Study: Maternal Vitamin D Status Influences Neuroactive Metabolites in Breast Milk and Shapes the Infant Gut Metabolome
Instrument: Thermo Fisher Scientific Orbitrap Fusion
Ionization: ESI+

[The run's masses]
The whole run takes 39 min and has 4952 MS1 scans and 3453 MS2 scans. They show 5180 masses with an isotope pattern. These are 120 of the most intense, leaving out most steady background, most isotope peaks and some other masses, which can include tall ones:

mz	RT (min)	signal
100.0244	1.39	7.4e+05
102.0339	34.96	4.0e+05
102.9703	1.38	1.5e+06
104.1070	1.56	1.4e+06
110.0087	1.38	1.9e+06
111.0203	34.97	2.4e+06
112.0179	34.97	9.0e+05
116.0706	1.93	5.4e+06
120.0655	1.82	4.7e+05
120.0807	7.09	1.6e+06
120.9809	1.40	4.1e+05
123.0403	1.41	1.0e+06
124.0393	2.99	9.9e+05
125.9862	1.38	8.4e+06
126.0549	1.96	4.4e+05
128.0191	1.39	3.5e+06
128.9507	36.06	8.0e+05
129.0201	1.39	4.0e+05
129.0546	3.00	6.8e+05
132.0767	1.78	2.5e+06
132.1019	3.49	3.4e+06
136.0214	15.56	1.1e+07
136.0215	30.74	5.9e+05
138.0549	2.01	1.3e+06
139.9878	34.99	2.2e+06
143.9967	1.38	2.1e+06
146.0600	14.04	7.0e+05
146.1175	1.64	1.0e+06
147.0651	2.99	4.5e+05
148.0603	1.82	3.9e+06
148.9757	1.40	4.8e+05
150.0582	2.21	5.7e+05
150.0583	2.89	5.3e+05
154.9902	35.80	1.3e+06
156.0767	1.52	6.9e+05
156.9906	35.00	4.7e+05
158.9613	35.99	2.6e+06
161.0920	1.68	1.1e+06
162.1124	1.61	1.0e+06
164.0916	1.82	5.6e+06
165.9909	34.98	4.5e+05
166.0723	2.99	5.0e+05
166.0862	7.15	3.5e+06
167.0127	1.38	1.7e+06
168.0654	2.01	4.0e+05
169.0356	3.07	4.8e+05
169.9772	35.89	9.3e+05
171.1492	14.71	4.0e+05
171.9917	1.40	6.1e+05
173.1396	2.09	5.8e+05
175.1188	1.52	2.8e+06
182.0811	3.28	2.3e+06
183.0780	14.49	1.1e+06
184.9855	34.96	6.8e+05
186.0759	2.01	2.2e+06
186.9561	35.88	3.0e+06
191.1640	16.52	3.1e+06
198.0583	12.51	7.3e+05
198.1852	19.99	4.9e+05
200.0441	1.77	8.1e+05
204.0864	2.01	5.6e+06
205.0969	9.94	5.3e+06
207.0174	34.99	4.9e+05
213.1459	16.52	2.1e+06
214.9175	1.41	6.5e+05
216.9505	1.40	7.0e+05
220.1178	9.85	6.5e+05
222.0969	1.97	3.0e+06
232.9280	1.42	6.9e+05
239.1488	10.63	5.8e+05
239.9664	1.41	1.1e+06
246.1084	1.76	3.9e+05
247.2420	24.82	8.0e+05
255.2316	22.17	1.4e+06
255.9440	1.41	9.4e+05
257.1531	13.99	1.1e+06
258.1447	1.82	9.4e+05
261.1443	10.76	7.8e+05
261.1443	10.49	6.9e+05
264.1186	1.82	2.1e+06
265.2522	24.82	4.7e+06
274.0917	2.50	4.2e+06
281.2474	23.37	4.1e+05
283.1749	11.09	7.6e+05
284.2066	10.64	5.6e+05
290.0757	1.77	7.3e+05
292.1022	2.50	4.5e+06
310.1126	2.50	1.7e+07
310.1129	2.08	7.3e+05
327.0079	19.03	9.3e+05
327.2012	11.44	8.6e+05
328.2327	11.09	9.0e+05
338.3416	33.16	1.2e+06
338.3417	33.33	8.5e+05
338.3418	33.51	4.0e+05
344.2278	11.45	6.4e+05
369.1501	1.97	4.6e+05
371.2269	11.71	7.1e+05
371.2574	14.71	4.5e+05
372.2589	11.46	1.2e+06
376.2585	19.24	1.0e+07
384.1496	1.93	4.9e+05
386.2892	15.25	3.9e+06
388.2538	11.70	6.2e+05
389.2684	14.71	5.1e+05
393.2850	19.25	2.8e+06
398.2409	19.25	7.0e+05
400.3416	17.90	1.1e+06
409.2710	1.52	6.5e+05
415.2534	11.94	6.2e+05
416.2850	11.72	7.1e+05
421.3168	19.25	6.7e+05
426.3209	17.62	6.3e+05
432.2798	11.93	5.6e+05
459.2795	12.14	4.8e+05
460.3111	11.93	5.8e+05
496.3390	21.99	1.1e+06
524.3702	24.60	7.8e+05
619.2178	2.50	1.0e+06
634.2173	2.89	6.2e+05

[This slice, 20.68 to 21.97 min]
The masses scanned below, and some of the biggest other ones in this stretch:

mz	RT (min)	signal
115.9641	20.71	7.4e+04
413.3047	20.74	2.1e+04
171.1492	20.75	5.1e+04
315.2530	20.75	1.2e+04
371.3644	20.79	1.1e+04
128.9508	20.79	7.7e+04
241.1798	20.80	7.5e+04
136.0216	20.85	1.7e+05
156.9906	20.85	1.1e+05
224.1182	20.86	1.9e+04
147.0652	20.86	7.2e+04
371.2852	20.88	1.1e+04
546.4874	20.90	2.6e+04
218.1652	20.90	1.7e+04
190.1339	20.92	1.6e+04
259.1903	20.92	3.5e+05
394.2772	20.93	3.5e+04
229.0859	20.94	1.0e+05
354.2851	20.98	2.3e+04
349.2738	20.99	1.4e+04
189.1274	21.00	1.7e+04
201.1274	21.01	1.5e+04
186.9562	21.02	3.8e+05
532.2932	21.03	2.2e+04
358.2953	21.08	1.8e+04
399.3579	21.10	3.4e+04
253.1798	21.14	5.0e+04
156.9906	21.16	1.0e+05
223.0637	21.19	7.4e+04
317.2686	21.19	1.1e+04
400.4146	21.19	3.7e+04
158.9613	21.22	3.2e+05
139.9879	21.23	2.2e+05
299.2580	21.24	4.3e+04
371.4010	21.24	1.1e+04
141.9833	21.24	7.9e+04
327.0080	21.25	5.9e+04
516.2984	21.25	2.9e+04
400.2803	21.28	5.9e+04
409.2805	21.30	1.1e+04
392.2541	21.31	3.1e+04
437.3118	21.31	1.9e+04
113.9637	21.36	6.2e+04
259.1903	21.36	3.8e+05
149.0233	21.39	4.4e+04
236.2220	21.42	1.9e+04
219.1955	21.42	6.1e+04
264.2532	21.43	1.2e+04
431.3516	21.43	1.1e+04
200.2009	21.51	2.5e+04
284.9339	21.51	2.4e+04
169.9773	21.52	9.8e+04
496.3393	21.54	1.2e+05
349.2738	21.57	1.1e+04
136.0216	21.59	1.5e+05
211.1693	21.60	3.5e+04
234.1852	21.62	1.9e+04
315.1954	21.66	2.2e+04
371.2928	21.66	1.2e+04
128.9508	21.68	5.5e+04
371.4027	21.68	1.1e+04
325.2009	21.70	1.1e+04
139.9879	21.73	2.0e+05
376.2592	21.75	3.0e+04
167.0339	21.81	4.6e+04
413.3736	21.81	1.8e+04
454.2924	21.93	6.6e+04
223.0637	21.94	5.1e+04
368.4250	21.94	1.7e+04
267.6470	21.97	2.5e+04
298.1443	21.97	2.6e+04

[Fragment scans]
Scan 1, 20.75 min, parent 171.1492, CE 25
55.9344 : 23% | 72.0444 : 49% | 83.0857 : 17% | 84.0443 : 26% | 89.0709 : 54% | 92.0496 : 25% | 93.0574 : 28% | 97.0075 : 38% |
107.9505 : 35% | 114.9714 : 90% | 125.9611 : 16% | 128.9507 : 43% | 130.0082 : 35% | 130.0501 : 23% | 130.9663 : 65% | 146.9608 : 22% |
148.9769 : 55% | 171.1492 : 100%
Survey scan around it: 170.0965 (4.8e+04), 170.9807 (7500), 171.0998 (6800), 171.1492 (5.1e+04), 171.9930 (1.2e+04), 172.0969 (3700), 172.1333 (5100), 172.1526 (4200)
Best ion formula, uncertain: C9H19N2O+. The call may need more than this one scan. Some main peaks are unassigned, so the spectrum may be mixed.

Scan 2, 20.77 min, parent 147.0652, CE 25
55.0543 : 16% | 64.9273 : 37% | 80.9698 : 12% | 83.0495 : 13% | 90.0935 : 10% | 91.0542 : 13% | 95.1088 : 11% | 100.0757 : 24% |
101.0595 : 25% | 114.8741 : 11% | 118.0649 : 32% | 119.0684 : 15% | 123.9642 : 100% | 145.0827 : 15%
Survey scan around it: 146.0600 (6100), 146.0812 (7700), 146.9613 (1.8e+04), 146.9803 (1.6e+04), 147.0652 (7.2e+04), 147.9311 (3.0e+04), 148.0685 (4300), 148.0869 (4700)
The ion is C6H11O4+. Some main peaks are unassigned, so the spectrum may be mixed.

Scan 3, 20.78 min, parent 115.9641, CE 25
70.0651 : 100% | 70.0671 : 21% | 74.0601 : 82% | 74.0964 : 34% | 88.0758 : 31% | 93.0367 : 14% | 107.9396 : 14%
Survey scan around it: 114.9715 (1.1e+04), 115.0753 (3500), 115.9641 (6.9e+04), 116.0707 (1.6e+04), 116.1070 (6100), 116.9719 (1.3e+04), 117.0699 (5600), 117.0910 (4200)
No annotation.

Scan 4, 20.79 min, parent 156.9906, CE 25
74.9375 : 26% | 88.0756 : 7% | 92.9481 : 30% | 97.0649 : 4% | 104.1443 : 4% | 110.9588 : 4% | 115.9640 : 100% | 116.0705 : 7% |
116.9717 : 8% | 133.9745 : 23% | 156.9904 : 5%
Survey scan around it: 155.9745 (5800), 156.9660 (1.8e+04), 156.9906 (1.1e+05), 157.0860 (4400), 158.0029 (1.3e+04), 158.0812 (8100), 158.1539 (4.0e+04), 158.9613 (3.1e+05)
Reads as inorganic or metal-containing ion.

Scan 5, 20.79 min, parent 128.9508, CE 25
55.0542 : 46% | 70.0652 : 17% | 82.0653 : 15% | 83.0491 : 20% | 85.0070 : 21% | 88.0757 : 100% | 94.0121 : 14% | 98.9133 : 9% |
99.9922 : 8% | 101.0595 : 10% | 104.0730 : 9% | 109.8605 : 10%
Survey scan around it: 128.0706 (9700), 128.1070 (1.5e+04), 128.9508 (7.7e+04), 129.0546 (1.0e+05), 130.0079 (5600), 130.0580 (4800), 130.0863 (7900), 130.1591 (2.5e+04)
Unassigned. The spectrum may be mixed.

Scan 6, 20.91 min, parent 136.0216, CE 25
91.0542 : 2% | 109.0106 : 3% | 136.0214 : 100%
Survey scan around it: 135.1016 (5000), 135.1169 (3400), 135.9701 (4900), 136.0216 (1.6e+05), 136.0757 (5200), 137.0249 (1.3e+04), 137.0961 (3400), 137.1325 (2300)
The ion is C7H6NS+. Class: Benzothiazoles. This scan alone may not settle the call.
Assigned peaks:
  109.0106: C6H5S+ (HCN lost)
  136.0214: C7H6NS+ precursor

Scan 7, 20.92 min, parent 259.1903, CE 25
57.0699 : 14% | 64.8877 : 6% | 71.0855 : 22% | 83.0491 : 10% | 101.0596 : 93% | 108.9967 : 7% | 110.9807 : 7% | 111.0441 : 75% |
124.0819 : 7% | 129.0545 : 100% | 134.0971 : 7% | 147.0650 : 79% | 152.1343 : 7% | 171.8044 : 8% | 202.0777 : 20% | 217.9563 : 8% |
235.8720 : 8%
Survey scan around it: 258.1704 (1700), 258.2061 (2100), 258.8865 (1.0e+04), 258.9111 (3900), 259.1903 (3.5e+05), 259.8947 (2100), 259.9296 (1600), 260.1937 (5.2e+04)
Likely Mono(2-ethylhexyl) adipate, CCCCC(CC)COC(=O)CCCCC(=O)O or a close isomer (C14H26O4, [M+H]+). Class: Fatty Acyls.
Assigned peaks:
  57.0699: C4H9+
  71.0855: C5H11+
  83.0491: C5H7O+
  101.0596: C5H9O2+
  111.0441: C6H7O2+
  129.0545: C6H9O3+
  147.0650: C6H11O4+
Ranked candidates for C14H26O4 [M+H]+:
  Mono(2-ethylhexyl) adipate, CCCCC(CC)COC(=O)CCCCC(=O)O 20%
  Diisobutyl adipate, CC(C)COC(=O)CCCCC(=O)OCC(C)C 4%
  something else 76%

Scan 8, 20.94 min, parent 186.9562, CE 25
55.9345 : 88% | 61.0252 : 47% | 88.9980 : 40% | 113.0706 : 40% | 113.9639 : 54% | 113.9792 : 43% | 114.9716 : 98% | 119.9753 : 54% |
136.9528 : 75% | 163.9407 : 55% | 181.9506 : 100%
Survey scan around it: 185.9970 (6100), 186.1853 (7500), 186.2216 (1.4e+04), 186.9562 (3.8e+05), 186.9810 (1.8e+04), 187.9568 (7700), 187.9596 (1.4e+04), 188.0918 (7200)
Reads as inorganic or metal-containing ion.

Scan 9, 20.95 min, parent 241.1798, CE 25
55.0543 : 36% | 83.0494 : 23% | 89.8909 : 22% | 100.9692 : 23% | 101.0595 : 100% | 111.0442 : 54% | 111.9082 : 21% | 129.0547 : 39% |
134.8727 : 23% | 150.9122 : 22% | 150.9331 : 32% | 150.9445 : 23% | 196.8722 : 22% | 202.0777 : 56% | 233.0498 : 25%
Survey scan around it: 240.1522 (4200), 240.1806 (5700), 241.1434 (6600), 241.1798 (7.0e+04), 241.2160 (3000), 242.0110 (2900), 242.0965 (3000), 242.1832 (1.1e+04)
The ion is C14H25O3+. This scan alone may not settle the call. Some main peaks are unassigned, so the spectrum may be mixed.

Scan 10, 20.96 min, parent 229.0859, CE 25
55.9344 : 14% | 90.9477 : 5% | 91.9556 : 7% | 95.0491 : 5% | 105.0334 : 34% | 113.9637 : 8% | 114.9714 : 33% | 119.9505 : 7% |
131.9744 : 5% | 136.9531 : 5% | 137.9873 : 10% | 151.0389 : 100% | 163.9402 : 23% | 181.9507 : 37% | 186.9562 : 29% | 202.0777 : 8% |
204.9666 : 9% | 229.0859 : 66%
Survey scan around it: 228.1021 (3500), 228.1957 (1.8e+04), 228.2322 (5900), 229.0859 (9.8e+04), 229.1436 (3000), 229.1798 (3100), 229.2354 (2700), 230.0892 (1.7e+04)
Likely oxybenzone, COc1ccc(C(=O)c2ccccc2)c(O)c1 or a close isomer (C14H12O3, [M+H]+).

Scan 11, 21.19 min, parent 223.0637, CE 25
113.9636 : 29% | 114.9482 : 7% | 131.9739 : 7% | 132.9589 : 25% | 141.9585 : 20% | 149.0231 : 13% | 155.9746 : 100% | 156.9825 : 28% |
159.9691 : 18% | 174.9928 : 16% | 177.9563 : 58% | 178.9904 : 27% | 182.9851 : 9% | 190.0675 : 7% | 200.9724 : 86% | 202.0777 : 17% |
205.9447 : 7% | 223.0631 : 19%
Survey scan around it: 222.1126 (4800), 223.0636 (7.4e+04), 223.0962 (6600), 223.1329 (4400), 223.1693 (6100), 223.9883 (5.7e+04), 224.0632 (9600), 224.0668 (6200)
Reads as inorganic or metal-containing ion.

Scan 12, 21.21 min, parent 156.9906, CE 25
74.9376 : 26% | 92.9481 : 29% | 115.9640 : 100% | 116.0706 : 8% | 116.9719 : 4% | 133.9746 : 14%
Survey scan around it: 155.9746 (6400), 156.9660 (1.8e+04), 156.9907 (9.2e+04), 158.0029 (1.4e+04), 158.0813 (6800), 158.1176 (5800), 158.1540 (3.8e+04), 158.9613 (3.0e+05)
Reads as inorganic or metal-containing ion.

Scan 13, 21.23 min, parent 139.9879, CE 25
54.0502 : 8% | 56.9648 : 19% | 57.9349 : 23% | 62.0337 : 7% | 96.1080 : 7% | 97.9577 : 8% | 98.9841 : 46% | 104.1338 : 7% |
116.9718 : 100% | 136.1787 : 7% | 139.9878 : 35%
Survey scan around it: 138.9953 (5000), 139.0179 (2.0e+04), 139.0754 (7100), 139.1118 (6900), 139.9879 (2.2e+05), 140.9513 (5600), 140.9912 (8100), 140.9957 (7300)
Reads as inorganic or metal-containing ion.

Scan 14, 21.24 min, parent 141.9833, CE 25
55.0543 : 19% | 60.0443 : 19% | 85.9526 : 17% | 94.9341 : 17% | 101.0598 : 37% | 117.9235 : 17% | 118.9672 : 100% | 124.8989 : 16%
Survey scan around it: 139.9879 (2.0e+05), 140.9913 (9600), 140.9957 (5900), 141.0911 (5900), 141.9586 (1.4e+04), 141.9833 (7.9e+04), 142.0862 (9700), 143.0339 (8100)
Reads as inorganic or metal-containing ion.

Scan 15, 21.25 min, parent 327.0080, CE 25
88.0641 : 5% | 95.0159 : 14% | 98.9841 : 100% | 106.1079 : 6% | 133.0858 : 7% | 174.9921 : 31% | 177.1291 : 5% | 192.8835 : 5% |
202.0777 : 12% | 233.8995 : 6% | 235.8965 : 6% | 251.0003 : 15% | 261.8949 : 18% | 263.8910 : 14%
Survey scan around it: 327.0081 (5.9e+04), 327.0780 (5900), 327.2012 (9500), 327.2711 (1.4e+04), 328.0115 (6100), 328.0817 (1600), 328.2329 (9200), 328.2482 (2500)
C9H19Cl3O4P+; most likely C9H18Cl3O4P as [M+H]+. No structure assigned. Class: Organic phosphoric acids and derivatives.

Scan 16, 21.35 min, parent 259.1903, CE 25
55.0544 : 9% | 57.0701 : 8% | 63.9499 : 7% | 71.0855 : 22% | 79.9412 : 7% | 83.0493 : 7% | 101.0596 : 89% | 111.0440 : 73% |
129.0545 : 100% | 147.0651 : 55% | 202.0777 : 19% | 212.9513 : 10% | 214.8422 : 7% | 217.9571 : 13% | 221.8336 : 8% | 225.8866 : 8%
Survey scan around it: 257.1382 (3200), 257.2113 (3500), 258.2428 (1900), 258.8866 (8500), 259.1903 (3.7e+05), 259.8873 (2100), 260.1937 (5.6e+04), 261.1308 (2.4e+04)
Likely Mono(2-ethylhexyl) adipate, CCCCC(CC)COC(=O)CCCCC(=O)O or a close isomer (C14H26O4, [M+H]+).
Assigned peaks:
  55.0544: C4H7+
  57.0701: C4H9+
  71.0855: C5H11+
  83.0493: C5H7O+
  101.0596: C5H9O2+
  111.0440: C6H7O2+
  129.0545: C6H9O3+
  147.0651: C6H11O4+
Ranked candidates for C14H26O4 [M+H]+:
  Mono(2-ethylhexyl) adipate, CCCCC(CC)COC(=O)CCCCC(=O)O 20%
  Diisobutyl adipate, CC(C)COC(=O)CCCCC(=O)OCC(C)C 4%
  something else 76%

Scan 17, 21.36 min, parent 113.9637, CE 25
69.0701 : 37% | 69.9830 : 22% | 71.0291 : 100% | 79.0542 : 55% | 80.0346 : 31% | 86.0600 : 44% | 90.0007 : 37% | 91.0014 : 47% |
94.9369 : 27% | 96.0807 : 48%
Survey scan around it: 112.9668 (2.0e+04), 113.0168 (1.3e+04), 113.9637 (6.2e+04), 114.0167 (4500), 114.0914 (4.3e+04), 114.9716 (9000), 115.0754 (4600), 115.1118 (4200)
No confident match or formula.

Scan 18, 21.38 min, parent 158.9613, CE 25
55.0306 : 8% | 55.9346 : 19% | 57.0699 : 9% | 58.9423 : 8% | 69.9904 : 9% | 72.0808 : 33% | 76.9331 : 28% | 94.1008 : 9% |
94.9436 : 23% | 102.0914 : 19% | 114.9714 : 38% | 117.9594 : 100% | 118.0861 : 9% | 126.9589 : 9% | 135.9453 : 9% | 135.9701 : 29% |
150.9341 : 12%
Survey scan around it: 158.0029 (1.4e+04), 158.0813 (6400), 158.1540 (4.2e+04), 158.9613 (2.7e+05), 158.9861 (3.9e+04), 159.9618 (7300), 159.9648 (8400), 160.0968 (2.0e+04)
Reads as salt cluster ion.

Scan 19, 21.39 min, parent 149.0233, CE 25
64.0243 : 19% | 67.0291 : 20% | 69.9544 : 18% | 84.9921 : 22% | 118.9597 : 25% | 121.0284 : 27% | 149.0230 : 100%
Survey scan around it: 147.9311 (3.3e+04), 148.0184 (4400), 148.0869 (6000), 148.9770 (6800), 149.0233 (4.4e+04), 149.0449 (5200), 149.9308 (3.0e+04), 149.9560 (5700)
Best ion formula, uncertain: C8H5O3+. This scan alone may not settle the call.

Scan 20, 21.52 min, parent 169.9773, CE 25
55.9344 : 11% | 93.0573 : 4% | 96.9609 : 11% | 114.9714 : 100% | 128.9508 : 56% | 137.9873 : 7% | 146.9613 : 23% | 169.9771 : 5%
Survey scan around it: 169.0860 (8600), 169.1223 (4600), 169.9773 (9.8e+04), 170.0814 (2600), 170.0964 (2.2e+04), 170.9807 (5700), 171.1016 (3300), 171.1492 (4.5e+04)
Reads as inorganic or metal-containing ion.

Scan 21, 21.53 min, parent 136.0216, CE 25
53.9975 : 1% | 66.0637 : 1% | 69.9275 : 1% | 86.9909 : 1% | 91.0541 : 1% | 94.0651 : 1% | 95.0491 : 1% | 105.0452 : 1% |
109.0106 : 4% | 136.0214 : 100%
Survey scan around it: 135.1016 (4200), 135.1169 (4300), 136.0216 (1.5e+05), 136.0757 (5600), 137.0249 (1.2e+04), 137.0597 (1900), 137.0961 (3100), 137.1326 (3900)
The ion is C7H6NS+.

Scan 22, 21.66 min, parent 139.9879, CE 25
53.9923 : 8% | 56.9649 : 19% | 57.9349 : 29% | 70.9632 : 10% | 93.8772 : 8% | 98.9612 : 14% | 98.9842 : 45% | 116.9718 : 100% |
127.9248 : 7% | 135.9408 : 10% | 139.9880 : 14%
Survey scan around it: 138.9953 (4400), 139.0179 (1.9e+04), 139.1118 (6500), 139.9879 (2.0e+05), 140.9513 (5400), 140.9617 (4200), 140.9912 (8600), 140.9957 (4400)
Reads as inorganic or metal-containing ion.

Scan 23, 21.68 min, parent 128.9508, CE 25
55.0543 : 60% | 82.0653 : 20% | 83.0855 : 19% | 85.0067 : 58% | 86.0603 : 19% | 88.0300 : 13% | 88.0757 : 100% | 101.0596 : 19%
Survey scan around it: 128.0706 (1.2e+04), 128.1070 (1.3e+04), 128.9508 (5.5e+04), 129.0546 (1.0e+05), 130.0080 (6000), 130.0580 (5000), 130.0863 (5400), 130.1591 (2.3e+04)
Unassigned. The spectrum may be mixed.

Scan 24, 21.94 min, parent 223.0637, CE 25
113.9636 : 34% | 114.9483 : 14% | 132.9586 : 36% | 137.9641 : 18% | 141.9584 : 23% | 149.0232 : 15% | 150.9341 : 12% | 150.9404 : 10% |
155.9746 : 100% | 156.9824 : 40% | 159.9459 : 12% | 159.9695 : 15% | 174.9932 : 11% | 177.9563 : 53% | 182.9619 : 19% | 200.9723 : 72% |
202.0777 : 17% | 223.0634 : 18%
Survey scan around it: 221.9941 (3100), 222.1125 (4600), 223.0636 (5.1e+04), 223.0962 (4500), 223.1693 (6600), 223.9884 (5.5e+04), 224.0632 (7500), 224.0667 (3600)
Reads as inorganic or metal-containing ion.

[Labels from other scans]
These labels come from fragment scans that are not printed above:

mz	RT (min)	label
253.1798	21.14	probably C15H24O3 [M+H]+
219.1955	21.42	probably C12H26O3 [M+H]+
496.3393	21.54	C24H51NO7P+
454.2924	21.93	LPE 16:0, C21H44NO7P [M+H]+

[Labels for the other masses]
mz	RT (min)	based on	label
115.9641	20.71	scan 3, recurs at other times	unassigned (perhaps background, or a peak's tail)
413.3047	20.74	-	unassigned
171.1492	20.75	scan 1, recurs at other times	tentatively C9H19N2O+ (the spectrum may be mixed) (perhaps background, or a peak's tail)
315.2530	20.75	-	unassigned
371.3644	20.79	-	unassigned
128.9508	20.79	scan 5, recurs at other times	unassigned (perhaps background, or a peak's tail)
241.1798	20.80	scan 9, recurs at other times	probably C14H25O3+ (the spectrum may be mixed) (perhaps background, or a peak's tail)
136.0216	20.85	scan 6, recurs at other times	probably C7H6NS+ (perhaps background, or a peak's tail)
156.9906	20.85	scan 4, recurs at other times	probably an inorganic or metal-containing ion (perhaps background, or a peak's tail)
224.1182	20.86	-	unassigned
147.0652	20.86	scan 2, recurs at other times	probably C6H11O4+ (the spectrum may be mixed) (perhaps background, or a peak's tail)
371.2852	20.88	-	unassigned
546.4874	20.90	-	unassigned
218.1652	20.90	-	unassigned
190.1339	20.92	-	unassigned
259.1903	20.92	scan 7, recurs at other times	likely Mono(2-ethylhexyl) adipate or an isomer, C14H26O4 [M+H]+, usually a lab contaminant (perhaps background, or a peak's tail)
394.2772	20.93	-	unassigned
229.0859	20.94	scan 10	likely oxybenzone or an isomer, C14H12O3 [M+H]+
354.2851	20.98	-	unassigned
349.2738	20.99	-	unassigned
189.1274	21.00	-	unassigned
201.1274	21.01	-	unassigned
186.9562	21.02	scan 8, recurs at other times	probably an inorganic or metal-containing ion (perhaps background, or a peak's tail)
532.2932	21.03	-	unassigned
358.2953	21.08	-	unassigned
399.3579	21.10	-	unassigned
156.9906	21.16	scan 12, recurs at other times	probably an inorganic or metal-containing ion (perhaps background, or a peak's tail)
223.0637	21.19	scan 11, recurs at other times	probably an inorganic or metal-containing ion (perhaps background, or a peak's tail)
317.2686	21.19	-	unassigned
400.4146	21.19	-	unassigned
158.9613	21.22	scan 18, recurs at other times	probably a salt cluster ion (perhaps background, or a peak's tail)
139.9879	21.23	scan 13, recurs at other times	probably an inorganic or metal-containing ion (perhaps background, or a peak's tail)
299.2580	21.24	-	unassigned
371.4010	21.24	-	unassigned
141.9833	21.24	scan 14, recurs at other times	probably an inorganic or metal-containing ion (perhaps background, or a peak's tail)
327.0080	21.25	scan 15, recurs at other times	probably C9H18Cl3O4P [M+H]+ (perhaps background, or a peak's tail)
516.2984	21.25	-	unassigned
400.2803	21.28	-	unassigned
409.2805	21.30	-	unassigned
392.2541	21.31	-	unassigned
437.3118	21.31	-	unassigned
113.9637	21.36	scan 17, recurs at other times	unassigned (perhaps background, or a peak's tail)
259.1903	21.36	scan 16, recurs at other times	likely Mono(2-ethylhexyl) adipate or an isomer, C14H26O4 [M+H]+, usually a lab contaminant (perhaps background, or a peak's tail)
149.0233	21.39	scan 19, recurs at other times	tentatively C8H5O3+ (perhaps background, or a peak's tail)
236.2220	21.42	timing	probably [M+NH4]+ of the molecule that gives 219.1955 (C12H26O3)
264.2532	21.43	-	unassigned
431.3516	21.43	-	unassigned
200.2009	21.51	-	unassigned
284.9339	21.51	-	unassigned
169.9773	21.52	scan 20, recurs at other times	probably an inorganic or metal-containing ion (perhaps background, or a peak's tail)
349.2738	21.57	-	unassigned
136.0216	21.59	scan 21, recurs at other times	probably C7H6NS+ (perhaps background, or a peak's tail)
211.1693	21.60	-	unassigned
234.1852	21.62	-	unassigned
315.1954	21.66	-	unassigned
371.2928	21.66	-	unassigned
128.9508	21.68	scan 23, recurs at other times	unassigned (perhaps background, or a peak's tail)
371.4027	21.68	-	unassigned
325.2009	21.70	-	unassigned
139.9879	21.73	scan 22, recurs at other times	probably an inorganic or metal-containing ion (perhaps background, or a peak's tail)
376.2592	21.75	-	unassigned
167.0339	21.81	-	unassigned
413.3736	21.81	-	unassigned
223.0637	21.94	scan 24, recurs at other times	probably an inorganic or metal-containing ion (perhaps background, or a peak's tail)
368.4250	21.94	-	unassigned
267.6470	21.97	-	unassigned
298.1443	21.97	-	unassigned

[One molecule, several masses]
- At 21.42 min, 2 masses probably come from one molecule, C12H26O3: 219.1955 [M+H]+ and 236.2220 [M+NH4]+.